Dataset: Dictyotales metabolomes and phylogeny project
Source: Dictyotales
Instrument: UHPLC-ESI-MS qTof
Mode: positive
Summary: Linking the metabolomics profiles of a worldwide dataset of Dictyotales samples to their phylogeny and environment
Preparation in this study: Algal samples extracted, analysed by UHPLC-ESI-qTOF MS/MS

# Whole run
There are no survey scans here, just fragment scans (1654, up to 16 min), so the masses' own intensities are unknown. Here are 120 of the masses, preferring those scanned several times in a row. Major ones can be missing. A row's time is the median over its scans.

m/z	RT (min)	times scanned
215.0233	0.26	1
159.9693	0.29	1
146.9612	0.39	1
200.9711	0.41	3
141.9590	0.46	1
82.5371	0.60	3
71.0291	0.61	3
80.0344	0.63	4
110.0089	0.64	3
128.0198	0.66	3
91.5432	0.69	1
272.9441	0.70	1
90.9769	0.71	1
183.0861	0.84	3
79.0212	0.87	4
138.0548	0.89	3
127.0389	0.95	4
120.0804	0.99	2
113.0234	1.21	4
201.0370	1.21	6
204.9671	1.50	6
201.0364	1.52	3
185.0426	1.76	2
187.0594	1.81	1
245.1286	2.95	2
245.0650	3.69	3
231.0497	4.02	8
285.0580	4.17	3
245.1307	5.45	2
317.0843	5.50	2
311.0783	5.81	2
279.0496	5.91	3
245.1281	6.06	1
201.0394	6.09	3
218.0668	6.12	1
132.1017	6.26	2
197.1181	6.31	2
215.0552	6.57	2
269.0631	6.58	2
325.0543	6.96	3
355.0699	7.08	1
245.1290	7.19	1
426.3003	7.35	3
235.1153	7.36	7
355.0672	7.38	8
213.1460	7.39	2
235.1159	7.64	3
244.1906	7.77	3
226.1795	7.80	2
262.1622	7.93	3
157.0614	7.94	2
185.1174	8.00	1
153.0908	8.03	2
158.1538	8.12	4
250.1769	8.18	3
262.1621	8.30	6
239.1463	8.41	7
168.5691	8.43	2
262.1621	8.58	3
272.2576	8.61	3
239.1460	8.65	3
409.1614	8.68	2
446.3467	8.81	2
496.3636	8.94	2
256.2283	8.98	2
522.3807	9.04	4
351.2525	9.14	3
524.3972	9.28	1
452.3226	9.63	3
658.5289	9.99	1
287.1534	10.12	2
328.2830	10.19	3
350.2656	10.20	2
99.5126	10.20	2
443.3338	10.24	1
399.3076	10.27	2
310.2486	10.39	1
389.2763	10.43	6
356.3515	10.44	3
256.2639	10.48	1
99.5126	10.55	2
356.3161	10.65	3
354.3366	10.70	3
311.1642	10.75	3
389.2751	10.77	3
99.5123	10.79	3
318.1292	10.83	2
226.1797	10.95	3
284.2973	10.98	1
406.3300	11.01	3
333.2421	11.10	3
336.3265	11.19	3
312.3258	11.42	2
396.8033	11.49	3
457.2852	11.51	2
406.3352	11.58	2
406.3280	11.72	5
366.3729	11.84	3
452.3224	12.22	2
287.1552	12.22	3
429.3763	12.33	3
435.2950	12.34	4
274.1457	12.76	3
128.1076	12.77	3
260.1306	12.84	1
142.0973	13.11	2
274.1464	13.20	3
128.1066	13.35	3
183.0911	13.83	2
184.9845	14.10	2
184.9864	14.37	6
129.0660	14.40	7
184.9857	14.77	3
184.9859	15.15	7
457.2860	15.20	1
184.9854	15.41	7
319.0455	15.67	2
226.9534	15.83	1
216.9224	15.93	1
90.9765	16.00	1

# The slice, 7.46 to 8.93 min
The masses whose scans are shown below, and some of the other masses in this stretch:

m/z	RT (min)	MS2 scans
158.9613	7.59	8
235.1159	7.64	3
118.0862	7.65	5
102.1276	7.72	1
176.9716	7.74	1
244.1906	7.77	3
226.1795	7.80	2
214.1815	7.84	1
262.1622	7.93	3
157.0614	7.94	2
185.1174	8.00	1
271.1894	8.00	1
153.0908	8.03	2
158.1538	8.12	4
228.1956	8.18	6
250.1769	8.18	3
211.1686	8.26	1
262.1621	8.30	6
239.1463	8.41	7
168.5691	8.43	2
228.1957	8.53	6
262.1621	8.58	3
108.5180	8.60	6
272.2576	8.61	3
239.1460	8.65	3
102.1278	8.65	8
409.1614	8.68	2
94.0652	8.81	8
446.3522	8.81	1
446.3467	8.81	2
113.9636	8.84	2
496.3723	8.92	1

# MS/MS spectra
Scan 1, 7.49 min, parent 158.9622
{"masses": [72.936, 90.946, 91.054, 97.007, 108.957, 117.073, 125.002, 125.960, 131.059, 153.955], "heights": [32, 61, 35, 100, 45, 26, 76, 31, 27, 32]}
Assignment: Likely salt cluster ion. This scan alone may not settle the call.

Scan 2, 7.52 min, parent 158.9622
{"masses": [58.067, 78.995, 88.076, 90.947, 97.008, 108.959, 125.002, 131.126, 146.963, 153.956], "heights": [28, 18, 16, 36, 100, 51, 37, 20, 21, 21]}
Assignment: Likely salt cluster ion. This scan alone may not settle the call.

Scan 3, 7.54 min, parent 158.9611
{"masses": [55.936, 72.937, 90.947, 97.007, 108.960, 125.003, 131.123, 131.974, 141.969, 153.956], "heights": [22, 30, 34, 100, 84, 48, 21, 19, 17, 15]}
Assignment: Likely inorganic or metal-containing ion.

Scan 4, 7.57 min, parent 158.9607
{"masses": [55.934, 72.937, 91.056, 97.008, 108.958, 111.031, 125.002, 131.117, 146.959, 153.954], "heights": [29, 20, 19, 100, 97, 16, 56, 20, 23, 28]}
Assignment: Likely inorganic or metal-containing ion.

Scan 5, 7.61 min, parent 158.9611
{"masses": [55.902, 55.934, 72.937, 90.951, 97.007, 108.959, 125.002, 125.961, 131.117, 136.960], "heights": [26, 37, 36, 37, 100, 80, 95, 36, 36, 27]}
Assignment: Likely inorganic or metal-containing ion.

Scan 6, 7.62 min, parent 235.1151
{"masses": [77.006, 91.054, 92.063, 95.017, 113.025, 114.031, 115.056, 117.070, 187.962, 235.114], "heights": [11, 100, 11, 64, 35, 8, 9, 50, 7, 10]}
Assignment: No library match. Formula: undetermined. Low-mass fragments fit 117.070 C9H9+, 91.054 C7H7+. Often a marker: 91.054 (benzyl or tropylium); isomers are possible.

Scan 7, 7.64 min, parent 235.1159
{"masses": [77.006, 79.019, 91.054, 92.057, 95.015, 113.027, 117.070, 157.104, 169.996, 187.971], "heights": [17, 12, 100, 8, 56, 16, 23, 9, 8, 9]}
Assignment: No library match. Formula: undetermined. Low-mass fragments fit 117.070 C9H9+, 91.054 C7H7+. Often a marker: 91.054 (benzyl or tropylium); isomers are possible.

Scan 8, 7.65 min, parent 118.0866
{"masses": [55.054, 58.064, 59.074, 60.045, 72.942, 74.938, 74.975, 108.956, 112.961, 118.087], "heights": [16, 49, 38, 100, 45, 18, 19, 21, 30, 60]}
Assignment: Tentative composition C5H12NO2+.

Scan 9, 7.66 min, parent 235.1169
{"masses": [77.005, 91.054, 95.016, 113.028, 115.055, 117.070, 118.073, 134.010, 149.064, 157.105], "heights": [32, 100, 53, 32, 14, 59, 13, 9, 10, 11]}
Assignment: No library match. Formula: undetermined. Low-mass fragments fit 117.070 C9H9+.

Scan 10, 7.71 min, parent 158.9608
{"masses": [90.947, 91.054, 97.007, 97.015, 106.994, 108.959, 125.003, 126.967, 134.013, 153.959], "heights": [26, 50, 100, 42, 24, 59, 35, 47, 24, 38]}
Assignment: Likely inorganic or metal-containing ion. This scan alone may not settle the call.

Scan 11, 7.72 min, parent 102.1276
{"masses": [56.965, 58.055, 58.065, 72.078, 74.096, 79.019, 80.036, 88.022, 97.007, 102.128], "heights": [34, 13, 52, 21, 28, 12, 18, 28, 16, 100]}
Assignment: Ion formula C6H16N+; adduct and structure open. This scan alone may not settle the call.

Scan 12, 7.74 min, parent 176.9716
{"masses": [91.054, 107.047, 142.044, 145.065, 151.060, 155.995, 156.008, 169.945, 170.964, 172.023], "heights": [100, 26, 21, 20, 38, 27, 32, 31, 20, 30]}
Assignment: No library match. Formula: undetermined.

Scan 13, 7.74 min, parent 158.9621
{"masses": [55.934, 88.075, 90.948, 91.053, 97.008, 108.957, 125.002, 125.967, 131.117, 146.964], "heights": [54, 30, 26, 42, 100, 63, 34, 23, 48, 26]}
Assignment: Likely salt cluster ion. This scan alone may not settle the call.

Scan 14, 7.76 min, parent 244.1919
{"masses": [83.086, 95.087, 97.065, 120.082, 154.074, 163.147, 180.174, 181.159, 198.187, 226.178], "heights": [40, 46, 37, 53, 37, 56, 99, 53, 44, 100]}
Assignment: Ion formula C13H26NO3+; adduct and structure open. This scan alone may not settle the call.

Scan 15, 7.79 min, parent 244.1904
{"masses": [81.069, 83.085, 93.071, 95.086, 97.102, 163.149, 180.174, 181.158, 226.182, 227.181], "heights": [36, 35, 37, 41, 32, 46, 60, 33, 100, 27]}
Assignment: C13H26NO3+; most likely C13H25NO3 as [M+H]+. No structure assigned. Class: Fatty Acyls.
Possible structures for C13H25NO3 [M+H]+ (probability):
13-amino-13-oxotridecanoic acid, NC(=O)CCCCCCCCCCCC(=O)O (in silico) 0.21
something else 0.79
Fragment ions:
m/z 81.069 C6H9+ (loss of C7H17NO3)
m/z 83.085 C6H11+ (loss of C7H15NO3)
m/z 93.071 C7H9+
m/z 95.086 C7H11+ (loss of C6H15NO3)
m/z 97.102 C7H13+ (loss of C6H13NO3)
m/z 180.174 C12H22N+ (loss of CH2O2 + H2O)
m/z 181.158 C12H21O+ (loss of CH5NO2)

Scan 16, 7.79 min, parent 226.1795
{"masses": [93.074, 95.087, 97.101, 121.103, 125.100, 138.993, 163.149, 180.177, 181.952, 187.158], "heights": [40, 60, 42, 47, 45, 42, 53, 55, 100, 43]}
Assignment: Ion formula C13H24NO2+; adduct and structure open. Much of the strong signal is not assigned to this ion.

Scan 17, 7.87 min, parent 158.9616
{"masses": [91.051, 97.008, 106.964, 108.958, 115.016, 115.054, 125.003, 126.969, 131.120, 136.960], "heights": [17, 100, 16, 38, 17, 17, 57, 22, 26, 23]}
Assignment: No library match. Formula: undetermined.

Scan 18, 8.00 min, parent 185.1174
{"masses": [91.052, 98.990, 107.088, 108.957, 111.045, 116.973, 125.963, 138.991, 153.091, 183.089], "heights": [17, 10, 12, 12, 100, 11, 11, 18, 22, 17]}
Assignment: Ion formula C10H17O3+; adduct and structure open. This scan alone may not settle the call.

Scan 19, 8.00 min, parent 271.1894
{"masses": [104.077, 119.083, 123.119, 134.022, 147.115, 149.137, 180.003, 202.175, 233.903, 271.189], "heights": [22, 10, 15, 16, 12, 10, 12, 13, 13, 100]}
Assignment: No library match. Formula: undetermined.

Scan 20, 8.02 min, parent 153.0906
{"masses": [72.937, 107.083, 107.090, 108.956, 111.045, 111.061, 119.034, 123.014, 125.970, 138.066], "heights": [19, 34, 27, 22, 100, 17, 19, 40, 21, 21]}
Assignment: Ion formula C9H13O2+; adduct and structure open. Much of the strong signal is not assigned to this ion.

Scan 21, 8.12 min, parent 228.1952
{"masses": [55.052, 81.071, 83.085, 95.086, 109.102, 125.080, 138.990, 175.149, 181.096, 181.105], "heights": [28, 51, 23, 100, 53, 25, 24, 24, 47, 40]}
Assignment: Ion formula C13H26NO2+; adduct and structure open. Much of the strong signal is not assigned to this ion.

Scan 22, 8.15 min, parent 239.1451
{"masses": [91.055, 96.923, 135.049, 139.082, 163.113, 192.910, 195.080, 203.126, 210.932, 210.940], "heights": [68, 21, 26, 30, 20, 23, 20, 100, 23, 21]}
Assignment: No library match. Formula: undetermined. Low-mass fragments fit 91.055 C7H7+. Often a marker: 91.055 (benzyl or tropylium); isomers are possible.

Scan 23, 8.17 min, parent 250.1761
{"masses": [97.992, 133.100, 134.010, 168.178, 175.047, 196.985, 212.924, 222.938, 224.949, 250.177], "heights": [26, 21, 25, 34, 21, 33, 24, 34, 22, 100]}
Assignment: Tentative composition C13H25NNaO2+. This ion alone may not settle the call. Much of the strong signal is not assigned to this ion.

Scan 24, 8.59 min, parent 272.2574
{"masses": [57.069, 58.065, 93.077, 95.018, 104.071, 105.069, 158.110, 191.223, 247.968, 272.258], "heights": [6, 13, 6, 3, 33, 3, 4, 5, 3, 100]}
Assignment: C16H34NO2+; most likely C16H33NO2 as [M+H]+. No structure assigned. Class: Carboxylic acids and derivatives.
Possible structures (probability):
2-(Dodecyldimethylammonio)acetate, CCCCCCCCCCCC[N+](C)(C)CC(=O)[O-] as [M+H]+ 0.46
Dodecyl methacrylate, C=C(C)C(=O)OCCCCCCCCCCCC as [M+NH4]+ 0.07
dodecyl 2-(dimethylamino)acetate, CCCCCCCCCCCCOC(=O)CN(C)C as [M+H]+ 0.07
something else 0.40
Fragment ions:
m/z 57.069 C4H9+
m/z 58.065 C3H8N+
m/z 104.071 C4H10NO2+ (loss of C12H24)
m/z 272.258 precursor

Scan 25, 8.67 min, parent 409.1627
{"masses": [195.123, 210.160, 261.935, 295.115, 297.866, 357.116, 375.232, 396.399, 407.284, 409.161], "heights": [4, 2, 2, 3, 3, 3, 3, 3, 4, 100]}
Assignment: Tentative composition C22H26NaO6+. This scan alone may not settle the call.

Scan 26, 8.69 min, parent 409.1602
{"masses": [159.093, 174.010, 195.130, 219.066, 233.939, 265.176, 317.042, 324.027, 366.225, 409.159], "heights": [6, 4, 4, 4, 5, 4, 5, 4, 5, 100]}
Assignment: Tentative composition C22H26NaO6+. This scan alone may not settle the call.

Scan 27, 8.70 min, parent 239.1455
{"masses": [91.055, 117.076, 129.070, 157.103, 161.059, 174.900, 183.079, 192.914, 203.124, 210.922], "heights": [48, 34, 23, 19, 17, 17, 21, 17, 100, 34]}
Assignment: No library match. Formula: undetermined. Losses from the precursor: 2 H2O to 203.124. Low-mass fragments fit 91.055 C7H7+. Often a marker: 91.055 (benzyl or tropylium); isomers are possible.

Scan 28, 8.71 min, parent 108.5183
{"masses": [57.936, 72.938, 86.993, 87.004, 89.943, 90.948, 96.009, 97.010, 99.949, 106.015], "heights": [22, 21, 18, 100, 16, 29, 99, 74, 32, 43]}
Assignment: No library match. Formula: undetermined.

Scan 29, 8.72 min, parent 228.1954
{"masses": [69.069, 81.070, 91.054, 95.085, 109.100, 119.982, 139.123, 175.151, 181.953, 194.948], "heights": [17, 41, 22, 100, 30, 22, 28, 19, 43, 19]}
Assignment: Ion formula C13H26NO2+; adduct and structure open. Much of the strong signal is not assigned to this ion.

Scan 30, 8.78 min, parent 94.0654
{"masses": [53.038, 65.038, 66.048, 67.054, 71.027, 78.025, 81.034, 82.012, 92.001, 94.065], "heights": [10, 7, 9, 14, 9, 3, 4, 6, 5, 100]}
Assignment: Tentative composition C6H8N+.

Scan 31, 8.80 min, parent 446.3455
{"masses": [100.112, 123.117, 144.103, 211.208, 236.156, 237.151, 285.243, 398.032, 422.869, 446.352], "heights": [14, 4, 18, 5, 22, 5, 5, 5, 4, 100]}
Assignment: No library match. Formula: undetermined. Low-mass fragments fit 123.117 C9H15+, 100.112 C6H14N+.

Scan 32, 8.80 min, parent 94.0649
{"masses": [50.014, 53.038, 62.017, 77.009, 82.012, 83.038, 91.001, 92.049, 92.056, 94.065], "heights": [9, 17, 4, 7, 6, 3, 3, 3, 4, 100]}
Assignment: Ion formula C6H8N+; adduct and structure open.

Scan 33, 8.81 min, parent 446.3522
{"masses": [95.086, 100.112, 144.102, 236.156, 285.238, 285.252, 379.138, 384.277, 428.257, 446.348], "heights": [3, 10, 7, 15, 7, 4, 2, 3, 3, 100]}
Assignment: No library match. Formula: undetermined. Low-mass fragments fit 100.112 C6H14N+, 95.086 C7H11+.

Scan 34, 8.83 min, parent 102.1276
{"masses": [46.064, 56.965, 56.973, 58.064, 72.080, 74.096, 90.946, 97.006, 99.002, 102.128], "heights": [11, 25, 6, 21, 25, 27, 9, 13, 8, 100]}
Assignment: [M+H]+ of C6H15N; best candidate, uncertain: Triethylamine, CCN(CC)CC.

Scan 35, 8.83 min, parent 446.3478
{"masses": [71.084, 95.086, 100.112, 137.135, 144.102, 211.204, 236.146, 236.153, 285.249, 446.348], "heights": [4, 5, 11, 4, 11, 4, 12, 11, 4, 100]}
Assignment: Tentative composition C24H48NO6+.

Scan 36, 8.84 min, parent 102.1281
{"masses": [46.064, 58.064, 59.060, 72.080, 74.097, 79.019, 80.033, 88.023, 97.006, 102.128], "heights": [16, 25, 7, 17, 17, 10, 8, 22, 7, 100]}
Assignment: [M+H]+ of C6H15N; best candidate, uncertain: Triethylamine, CCN(CC)CC.

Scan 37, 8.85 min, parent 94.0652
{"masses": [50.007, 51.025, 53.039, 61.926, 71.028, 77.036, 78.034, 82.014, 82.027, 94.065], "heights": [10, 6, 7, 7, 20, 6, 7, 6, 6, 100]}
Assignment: Tentative composition C6H8N+.

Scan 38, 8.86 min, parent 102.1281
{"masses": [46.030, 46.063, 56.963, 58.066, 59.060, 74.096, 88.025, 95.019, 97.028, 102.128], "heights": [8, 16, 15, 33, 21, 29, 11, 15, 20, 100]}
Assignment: Ion formula C6H16N+; adduct and structure open. This scan alone may not settle the call.

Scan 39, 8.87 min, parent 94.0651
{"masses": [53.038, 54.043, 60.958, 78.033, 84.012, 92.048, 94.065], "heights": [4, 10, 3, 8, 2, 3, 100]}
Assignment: Ion formula C6H8N+; adduct and structure open.

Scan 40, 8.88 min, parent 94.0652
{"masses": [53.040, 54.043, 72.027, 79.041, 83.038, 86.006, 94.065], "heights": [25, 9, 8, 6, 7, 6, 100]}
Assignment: Tentative composition C6H8N+.

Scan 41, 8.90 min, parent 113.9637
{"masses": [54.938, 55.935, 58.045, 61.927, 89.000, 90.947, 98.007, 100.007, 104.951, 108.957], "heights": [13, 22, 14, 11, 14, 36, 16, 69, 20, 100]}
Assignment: Likely inorganic or metal-containing ion.

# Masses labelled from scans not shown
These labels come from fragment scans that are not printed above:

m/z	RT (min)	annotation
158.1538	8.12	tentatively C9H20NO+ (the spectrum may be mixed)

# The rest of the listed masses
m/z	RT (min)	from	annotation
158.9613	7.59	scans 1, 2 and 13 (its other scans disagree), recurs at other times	probably a salt cluster ion (perhaps background, or a peak's tail)
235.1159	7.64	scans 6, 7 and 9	unknown
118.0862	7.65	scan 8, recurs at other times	tentatively C5H12NO2+ (perhaps background, or a peak's tail)
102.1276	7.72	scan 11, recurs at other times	probably C6H16N+ (perhaps background, or a peak's tail)
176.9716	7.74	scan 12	unknown
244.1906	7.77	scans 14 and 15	probably C13H25NO3 [M+H]+
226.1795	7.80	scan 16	probably C13H24NO2+ (the spectrum may be mixed)
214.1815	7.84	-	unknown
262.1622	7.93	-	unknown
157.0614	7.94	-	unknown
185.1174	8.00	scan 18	probably C10H17O3+
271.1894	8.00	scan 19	unknown
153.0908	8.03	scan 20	probably C9H13O2+ (the spectrum may be mixed)
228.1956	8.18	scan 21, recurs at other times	probably C13H26NO2+ (the spectrum may be mixed) (perhaps background, or a peak's tail)
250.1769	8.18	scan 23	tentatively C13H25NNaO2+ (the spectrum may be mixed)
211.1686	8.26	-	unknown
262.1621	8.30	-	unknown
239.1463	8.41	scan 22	unknown
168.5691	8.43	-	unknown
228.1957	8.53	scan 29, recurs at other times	probably C13H26NO2+ (the spectrum may be mixed) (perhaps background, or a peak's tail)
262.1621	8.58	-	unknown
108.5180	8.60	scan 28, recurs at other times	unknown (perhaps background, or a peak's tail)
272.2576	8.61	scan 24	probably C16H33NO2 [M+H]+
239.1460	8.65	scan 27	unknown
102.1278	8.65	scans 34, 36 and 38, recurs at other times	tentatively Triethylamine, C6H15N [M+H]+, usually a lab contaminant (perhaps background, or a peak's tail)
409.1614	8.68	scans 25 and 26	tentatively C22H26NaO6+
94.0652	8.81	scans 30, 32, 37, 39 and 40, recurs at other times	tentatively C6H8N+ (perhaps background, or a peak's tail)
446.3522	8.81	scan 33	unknown
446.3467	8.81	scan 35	tentatively C24H48NO6+
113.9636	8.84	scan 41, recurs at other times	probably an inorganic or metal-containing ion (perhaps background, or a peak's tail)
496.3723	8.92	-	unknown